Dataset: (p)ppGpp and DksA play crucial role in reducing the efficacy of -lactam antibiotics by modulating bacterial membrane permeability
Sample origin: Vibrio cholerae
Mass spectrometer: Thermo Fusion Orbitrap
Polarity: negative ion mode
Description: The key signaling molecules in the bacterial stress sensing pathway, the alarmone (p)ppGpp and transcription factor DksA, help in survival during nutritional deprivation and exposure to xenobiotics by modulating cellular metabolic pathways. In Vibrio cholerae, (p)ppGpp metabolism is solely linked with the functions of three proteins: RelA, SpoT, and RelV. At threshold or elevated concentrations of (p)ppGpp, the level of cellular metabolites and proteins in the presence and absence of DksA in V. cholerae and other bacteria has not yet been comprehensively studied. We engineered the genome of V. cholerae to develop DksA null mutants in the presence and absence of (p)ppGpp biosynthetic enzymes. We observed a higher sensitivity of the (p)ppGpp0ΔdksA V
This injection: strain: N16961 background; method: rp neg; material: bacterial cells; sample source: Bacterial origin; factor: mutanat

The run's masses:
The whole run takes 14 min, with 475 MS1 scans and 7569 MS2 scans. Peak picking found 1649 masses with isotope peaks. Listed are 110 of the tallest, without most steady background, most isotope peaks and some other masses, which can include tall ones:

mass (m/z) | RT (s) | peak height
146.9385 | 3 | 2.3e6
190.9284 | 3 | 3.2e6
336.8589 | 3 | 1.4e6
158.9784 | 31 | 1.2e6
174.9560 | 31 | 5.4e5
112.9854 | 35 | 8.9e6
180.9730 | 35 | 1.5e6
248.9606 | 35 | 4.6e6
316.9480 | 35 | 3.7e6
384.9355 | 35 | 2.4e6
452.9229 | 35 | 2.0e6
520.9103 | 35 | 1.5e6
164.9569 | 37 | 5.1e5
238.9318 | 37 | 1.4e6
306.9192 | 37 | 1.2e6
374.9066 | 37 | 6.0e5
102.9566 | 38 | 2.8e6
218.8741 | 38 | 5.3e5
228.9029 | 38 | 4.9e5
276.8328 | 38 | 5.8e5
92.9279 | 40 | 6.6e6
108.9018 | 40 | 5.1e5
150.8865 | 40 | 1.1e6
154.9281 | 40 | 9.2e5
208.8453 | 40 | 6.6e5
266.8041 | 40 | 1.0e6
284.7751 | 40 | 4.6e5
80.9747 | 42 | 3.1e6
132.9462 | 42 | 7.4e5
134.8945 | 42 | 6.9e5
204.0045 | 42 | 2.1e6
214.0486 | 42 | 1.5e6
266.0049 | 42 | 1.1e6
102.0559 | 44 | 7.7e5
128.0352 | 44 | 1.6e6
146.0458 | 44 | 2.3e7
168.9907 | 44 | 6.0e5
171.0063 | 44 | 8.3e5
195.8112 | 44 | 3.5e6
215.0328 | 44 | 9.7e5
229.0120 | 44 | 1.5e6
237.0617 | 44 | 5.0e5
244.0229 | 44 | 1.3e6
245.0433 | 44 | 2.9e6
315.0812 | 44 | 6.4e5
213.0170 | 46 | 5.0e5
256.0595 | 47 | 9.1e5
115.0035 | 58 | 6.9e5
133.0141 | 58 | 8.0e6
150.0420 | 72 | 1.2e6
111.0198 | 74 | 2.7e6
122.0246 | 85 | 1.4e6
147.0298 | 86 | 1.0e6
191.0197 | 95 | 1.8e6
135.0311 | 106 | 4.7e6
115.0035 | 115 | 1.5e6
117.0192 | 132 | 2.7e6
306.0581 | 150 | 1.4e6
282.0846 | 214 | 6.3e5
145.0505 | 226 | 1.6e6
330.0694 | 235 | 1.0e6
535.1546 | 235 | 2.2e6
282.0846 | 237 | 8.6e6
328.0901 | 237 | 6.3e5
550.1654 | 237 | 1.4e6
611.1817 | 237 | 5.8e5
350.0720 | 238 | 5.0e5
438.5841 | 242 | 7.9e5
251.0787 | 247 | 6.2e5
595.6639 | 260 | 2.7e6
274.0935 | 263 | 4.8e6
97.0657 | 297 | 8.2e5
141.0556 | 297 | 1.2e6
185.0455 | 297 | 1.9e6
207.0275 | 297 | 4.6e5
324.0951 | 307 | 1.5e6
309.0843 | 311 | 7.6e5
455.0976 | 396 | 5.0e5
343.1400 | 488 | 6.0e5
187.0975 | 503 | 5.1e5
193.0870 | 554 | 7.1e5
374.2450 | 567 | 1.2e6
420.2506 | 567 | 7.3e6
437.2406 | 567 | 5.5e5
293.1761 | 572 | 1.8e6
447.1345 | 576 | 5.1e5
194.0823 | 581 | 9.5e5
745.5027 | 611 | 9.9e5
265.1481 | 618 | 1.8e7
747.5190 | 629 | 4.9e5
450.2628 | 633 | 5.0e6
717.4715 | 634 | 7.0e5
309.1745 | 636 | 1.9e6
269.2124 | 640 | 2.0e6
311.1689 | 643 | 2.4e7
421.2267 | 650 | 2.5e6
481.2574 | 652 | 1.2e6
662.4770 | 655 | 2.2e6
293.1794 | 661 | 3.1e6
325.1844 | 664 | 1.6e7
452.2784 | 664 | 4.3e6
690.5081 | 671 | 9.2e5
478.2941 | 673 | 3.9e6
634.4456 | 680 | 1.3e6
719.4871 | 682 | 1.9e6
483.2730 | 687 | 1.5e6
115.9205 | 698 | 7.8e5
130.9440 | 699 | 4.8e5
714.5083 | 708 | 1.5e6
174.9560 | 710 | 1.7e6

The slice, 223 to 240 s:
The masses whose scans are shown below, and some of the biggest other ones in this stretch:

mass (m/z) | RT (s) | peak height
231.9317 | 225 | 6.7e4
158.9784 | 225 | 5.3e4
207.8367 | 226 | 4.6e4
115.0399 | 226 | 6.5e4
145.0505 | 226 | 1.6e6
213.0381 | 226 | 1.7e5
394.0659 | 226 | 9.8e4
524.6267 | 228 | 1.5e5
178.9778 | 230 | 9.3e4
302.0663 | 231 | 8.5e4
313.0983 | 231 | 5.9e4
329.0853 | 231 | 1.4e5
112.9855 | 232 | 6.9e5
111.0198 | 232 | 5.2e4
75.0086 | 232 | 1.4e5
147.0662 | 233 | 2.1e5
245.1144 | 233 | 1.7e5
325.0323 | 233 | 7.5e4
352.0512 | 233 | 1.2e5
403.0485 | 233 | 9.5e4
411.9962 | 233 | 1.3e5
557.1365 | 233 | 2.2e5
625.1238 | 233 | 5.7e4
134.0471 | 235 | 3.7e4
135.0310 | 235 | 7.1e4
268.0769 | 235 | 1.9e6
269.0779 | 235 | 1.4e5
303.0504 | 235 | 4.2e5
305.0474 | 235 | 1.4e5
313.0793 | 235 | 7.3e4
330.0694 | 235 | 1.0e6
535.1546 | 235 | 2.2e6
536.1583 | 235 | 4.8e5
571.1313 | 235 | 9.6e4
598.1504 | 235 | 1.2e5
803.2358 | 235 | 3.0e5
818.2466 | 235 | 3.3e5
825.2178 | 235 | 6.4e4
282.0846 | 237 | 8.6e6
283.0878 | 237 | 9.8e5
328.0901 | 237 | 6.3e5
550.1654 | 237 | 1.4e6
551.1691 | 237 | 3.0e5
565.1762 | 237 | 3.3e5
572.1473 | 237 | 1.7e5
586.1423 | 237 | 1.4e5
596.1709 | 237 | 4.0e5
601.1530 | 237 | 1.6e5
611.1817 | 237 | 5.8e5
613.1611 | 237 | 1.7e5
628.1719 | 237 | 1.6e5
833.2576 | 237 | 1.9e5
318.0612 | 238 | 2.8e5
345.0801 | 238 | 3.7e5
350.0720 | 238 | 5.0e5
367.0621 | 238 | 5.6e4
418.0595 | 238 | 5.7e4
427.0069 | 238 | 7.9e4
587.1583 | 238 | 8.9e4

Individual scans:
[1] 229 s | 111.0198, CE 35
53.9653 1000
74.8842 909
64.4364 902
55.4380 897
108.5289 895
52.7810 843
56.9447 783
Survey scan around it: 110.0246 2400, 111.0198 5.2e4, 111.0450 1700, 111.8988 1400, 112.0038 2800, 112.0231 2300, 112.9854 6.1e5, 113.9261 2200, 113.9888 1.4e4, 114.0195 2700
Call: Best ion formula, uncertain: C4H3N2O2-. May be an in-source fragment. Some main peaks are unassigned, so the spectrum may be mixed.

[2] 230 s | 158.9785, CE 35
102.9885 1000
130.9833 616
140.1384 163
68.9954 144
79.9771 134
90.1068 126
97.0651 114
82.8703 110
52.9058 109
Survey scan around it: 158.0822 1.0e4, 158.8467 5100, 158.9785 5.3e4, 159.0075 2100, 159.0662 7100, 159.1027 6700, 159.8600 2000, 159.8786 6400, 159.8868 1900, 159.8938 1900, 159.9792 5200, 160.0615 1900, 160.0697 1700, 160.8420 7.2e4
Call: Probably not a sample metabolite as such: magnesium adduct ion, MgC3H3O6-. This scan alone may not settle the call.

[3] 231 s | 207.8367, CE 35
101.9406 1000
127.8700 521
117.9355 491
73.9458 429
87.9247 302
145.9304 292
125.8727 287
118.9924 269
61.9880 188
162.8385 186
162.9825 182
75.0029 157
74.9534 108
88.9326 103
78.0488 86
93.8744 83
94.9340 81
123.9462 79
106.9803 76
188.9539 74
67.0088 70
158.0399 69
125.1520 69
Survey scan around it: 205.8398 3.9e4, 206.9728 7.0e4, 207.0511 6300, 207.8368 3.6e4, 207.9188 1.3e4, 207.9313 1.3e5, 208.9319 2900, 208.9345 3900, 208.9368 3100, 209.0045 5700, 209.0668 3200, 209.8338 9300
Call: Likely inorganic or metal-containing ion. The spectrum may be mixed.

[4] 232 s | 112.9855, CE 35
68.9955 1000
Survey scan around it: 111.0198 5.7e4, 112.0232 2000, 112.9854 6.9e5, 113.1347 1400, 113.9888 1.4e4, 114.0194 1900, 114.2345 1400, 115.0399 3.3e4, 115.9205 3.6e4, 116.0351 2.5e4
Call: Likely Trifluoroacetic acid, O=C(O)C(F)(F)F (C2HF3O2, [M-H]-). Class: Carboxylic acids and derivatives.
Structure candidates for C2HF3O2 [M-H]-, most likely first: Trifluoroacetic acid, O=C(O)C(F)(F)F 0.79; other 0.21
Annotated peaks: 68.9955 = CF3- loss of CO2

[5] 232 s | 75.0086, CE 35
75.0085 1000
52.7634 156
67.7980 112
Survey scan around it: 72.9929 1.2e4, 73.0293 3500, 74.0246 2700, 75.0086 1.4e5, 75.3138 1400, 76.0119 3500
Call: Ion formula C2H3O3-; adduct and structure open. This scan alone may not settle the call.

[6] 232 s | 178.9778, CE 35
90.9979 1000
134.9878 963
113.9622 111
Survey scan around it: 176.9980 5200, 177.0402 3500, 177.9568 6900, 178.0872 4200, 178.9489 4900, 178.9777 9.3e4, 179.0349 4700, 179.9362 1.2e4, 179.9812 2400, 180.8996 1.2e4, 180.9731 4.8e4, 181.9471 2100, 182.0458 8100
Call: Likely inorganic or metal-containing ion. This scan alone may not settle the call.

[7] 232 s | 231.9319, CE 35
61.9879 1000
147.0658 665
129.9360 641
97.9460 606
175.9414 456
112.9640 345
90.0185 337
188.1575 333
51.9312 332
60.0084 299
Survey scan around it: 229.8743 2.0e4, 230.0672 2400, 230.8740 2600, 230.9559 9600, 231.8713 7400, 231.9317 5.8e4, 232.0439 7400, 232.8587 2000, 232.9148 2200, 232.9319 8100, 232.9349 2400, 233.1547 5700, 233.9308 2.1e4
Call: Likely inorganic or metal-containing ion.

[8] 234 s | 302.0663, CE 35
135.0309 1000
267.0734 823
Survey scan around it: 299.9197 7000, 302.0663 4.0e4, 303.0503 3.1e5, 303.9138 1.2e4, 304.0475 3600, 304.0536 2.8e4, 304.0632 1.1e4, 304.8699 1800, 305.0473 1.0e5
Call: Best ion formula, uncertain: C10H13ClN5O4-.
Structure candidates for C10H13N5O4 [M+Cl]-, most likely first: NC1C(O)C(CO)OC1n1cnc2c(=O)[nH]cnc21 0.15; NC1C(CO)OC(n2cnc3c(=O)[nH]cnc32)C1O 0.07; NC1C(O)C(CO)OC1n1cnc2cnc(=O)[nH]c21 0.03; other 0.75
Annotated peaks: 135.0309 = C5H3N4O-

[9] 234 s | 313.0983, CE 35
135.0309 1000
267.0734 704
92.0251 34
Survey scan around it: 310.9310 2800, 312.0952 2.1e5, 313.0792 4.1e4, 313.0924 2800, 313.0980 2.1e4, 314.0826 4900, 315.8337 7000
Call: Best ion formula, uncertain: C11H14N5O6-. What was isolated is the M+1 isotope of that ion. The spectrum may be mixed.

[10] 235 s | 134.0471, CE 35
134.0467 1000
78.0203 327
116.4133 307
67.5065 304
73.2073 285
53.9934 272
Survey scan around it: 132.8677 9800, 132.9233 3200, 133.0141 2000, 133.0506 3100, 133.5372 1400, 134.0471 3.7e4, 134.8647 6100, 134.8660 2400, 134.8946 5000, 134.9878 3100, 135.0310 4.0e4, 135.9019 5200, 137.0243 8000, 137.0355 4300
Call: Best ion formula, uncertain: C5H4N5-. This scan alone may not settle the call. Some main peaks are unassigned, so the spectrum may be mixed.

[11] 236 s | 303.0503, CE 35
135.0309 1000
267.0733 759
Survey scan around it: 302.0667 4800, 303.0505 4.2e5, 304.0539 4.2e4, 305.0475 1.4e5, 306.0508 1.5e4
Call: Likely Inosine, O=c1nc[nH]c2c1ncn2C1OC(CO)C(O)C1O (C10H12N4O5, [M+Cl]-).
Structure candidates for C10H12N4O5 [M+Cl]-, most likely first: Inosine, O=c1nc[nH]c2c1ncn2C1OC(CO)C(O)C1O 0.78; other 0.22
Annotated peaks: 267.0733 = C10H11N4O5- loss of HCl; 135.0309 = C5H3N4O- (*n1cnc2c(=O)nc[nH]c21)

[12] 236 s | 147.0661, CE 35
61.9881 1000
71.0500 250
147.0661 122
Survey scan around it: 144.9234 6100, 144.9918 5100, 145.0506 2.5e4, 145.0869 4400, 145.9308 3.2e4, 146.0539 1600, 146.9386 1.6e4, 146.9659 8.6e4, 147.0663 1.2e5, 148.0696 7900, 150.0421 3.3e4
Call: Ion formula C6H11O4-; adduct and structure open. This scan alone may not settle the call. Some main peaks are unassigned, so the spectrum may be mixed.

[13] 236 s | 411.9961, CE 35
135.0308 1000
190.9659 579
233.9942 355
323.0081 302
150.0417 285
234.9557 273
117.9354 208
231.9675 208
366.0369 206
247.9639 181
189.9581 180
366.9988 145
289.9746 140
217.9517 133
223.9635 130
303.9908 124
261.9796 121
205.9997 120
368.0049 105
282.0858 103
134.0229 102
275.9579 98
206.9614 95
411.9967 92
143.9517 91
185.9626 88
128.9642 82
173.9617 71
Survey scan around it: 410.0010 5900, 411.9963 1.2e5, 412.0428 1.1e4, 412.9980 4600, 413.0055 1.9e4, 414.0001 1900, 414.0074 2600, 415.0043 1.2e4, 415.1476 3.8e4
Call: Neutral losses: CO2 to 368.0049.

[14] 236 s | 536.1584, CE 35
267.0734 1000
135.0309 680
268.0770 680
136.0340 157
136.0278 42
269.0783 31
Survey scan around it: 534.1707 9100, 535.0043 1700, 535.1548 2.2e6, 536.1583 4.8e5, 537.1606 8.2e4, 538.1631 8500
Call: Ion formula C20H23N8O10-; adduct and structure open. What was isolated is the M+1 isotope of that ion.

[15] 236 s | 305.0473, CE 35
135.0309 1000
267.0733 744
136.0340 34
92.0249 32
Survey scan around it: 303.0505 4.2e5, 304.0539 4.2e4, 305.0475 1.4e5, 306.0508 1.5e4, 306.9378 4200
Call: Likely Inosine, O=c1nc[nH]c2c1ncn2C1OC(CO)C(O)C1O (C10H12N4O5, [M+Cl]-). Class: Purine nucleosides. What was isolated is the M+2 isotope of that ion.

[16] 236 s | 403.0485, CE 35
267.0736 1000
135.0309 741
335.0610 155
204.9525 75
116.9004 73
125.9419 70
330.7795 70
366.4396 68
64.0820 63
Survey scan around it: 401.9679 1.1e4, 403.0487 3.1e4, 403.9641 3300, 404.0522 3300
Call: Formula candidates: C14H16ClN4O6S-, score 0.12.

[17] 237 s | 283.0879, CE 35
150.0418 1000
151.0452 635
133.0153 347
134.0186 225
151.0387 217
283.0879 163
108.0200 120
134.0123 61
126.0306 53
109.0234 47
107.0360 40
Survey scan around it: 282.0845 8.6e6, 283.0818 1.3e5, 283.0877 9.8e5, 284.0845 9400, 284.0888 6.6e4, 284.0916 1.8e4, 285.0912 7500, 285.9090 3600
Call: Tentatively Guanosine, Nc1nc2c(ncn2C2OC(CO)C(O)C2O)c(=O)[nH]1 (C10H13N5O5, [M-H]-). Class: Purine nucleosides. What was isolated is the M+1 isotope of that ion.

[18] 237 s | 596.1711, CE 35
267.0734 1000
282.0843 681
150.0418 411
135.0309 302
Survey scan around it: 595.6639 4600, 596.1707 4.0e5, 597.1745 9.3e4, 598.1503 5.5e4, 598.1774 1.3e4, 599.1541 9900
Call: No annotation.

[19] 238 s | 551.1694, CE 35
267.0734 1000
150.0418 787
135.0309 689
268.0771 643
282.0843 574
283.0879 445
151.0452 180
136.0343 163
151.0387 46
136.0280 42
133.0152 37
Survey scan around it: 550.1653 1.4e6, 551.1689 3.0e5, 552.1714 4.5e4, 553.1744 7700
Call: No confident match or formula.

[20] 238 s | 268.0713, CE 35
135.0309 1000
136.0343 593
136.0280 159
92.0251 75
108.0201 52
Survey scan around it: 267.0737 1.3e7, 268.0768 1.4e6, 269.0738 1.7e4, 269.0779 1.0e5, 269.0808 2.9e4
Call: No annotation. The spectrum may be mixed.

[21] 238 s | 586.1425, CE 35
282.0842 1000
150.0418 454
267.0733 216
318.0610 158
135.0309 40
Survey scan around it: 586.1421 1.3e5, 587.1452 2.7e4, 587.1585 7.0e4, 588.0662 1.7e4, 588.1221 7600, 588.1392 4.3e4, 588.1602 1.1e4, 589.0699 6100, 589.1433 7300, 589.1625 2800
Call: No annotation.

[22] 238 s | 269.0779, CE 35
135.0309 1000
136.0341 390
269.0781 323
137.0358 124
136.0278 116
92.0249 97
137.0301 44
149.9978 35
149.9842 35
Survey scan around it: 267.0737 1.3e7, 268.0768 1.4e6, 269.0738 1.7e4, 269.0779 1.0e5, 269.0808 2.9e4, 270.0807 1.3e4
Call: Unknown.

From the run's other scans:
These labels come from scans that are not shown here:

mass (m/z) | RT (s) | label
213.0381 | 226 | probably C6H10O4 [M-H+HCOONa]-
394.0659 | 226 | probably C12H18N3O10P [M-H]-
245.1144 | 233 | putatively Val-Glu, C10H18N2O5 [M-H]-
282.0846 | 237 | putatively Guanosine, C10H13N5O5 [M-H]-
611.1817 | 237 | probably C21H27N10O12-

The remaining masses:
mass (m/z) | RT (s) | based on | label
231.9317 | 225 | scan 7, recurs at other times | probably an inorganic or metal-containing ion (perhaps background, or a peak's tail)
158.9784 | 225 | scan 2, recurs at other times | probably a magnesium adduct ion (perhaps background, or a peak's tail)
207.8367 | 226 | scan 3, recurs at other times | probably an inorganic or metal-containing ion (perhaps background, or a peak's tail)
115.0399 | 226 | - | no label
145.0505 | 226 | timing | probably [M-H]- of the molecule that gives 213.0381 (C6H10O4)
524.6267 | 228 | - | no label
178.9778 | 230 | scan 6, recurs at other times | probably an inorganic or metal-containing ion (perhaps background, or a peak's tail)
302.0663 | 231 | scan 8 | tentatively C10H13ClN5O4-
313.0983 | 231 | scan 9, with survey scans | probably an isotope peak of 312.0952
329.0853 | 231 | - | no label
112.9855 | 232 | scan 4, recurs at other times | likely Trifluoroacetic acid, C2HF3O2 [M-H]-, usually a lab contaminant (perhaps background, or a peak's tail)
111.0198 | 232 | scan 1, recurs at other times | tentatively C4H3N2O2- (the spectrum may be mixed) (perhaps background, or a peak's tail)
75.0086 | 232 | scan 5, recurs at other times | probably C2H3O3- (perhaps background, or a peak's tail)
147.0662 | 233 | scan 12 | probably C6H11O4- (the spectrum may be mixed)
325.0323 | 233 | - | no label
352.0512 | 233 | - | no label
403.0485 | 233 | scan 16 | no label
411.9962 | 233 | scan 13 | no label
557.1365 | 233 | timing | probably [2M+Na-2H]- of the molecule that gives 303.0504 (likely Inosine)
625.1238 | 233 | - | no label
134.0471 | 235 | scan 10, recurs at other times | tentatively C5H4N5- (the spectrum may be mixed) (perhaps background, or a peak's tail)
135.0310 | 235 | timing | probably an in-source fragment of the molecule that gives 303.0504 (likely Inosine)
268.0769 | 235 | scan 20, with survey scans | probably an isotope peak of 267.0738
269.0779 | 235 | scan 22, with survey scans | probably an isotope peak of 267.0738
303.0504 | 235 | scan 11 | likely Inosine, C10H12N4O5 [M+Cl]-
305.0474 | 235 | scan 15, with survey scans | probably an isotope peak of 303.0504
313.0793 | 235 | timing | probably [M+HCOO]- of the molecule that gives 303.0504 (likely Inosine)
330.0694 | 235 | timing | probably [M+NO3]- of the molecule that gives 303.0504 (likely Inosine)
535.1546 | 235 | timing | probably [2M-H]- of the molecule that gives 303.0504 (likely Inosine)
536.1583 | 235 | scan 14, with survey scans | probably an isotope peak of 535.1546
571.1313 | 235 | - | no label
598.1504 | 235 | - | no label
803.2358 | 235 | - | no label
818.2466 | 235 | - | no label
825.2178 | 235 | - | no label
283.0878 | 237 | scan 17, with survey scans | probably an isotope peak of 282.0846
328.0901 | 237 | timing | probably [M+HCOO]- of the molecule that gives 282.0846 (putatively Guanosine)
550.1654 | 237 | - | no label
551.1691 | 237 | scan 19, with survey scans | probably an isotope peak of 550.1654
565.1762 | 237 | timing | probably [2M-H]- of the molecule that gives 282.0846 (putatively Guanosine)
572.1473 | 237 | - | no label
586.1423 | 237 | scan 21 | no label
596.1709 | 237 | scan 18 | no label
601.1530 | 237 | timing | probably [M+Cl]- of the molecule that gives 611.1817 (C20H26N10O10)
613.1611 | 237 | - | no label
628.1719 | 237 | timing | probably [M+NO3]- of the molecule that gives 611.1817 (C20H26N10O10)
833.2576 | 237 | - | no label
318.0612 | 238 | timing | probably [M+Cl]- of the molecule that gives 282.0846 (putatively Guanosine)
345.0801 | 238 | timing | probably [M+NO3]- of the molecule that gives 282.0846 (putatively Guanosine)
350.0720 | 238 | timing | probably [M-H+HCOONa]- of the molecule that gives 282.0846 (putatively Guanosine)
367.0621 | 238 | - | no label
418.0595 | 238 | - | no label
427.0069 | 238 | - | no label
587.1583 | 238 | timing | probably [2M+Na-2H]- of the molecule that gives 282.0846 (putatively Guanosine)

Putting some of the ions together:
- At 226 s, 2 masses probably come from one molecule, C6H10O4: 213.0381 [M-H+HCOONa]- and 145.0505 [M-H]-.
- At 235 s, 6 masses probably come from one molecule, likely Inosine (C10H12N4O5): 303.0504 [M+Cl]-, 313.0793 [M+HCOO]-, 330.0694 [M+NO3]-, 535.1546 [2M-H]-, 557.1365 [2M+Na-2H]- and 135.0310 fragment.
- At 237 s, 7 masses probably come from one molecule, putatively Guanosine (C10H13N5O5): 282.0846 [M-H]-, 328.0901 [M+HCOO]-, 318.0612 [M+Cl]-, 345.0801 [M+NO3]-, 350.0720 [M-H+HCOONa]-, 565.1762 [2M-H]- and 587.1583 [2M+Na-2H]-.
- At 237 s, 3 masses probably come from one molecule, C20H26N10O10: 611.1817 [M+HCOO]-, 601.1530 [M+Cl]- and 628.1719 [M+NO3]-.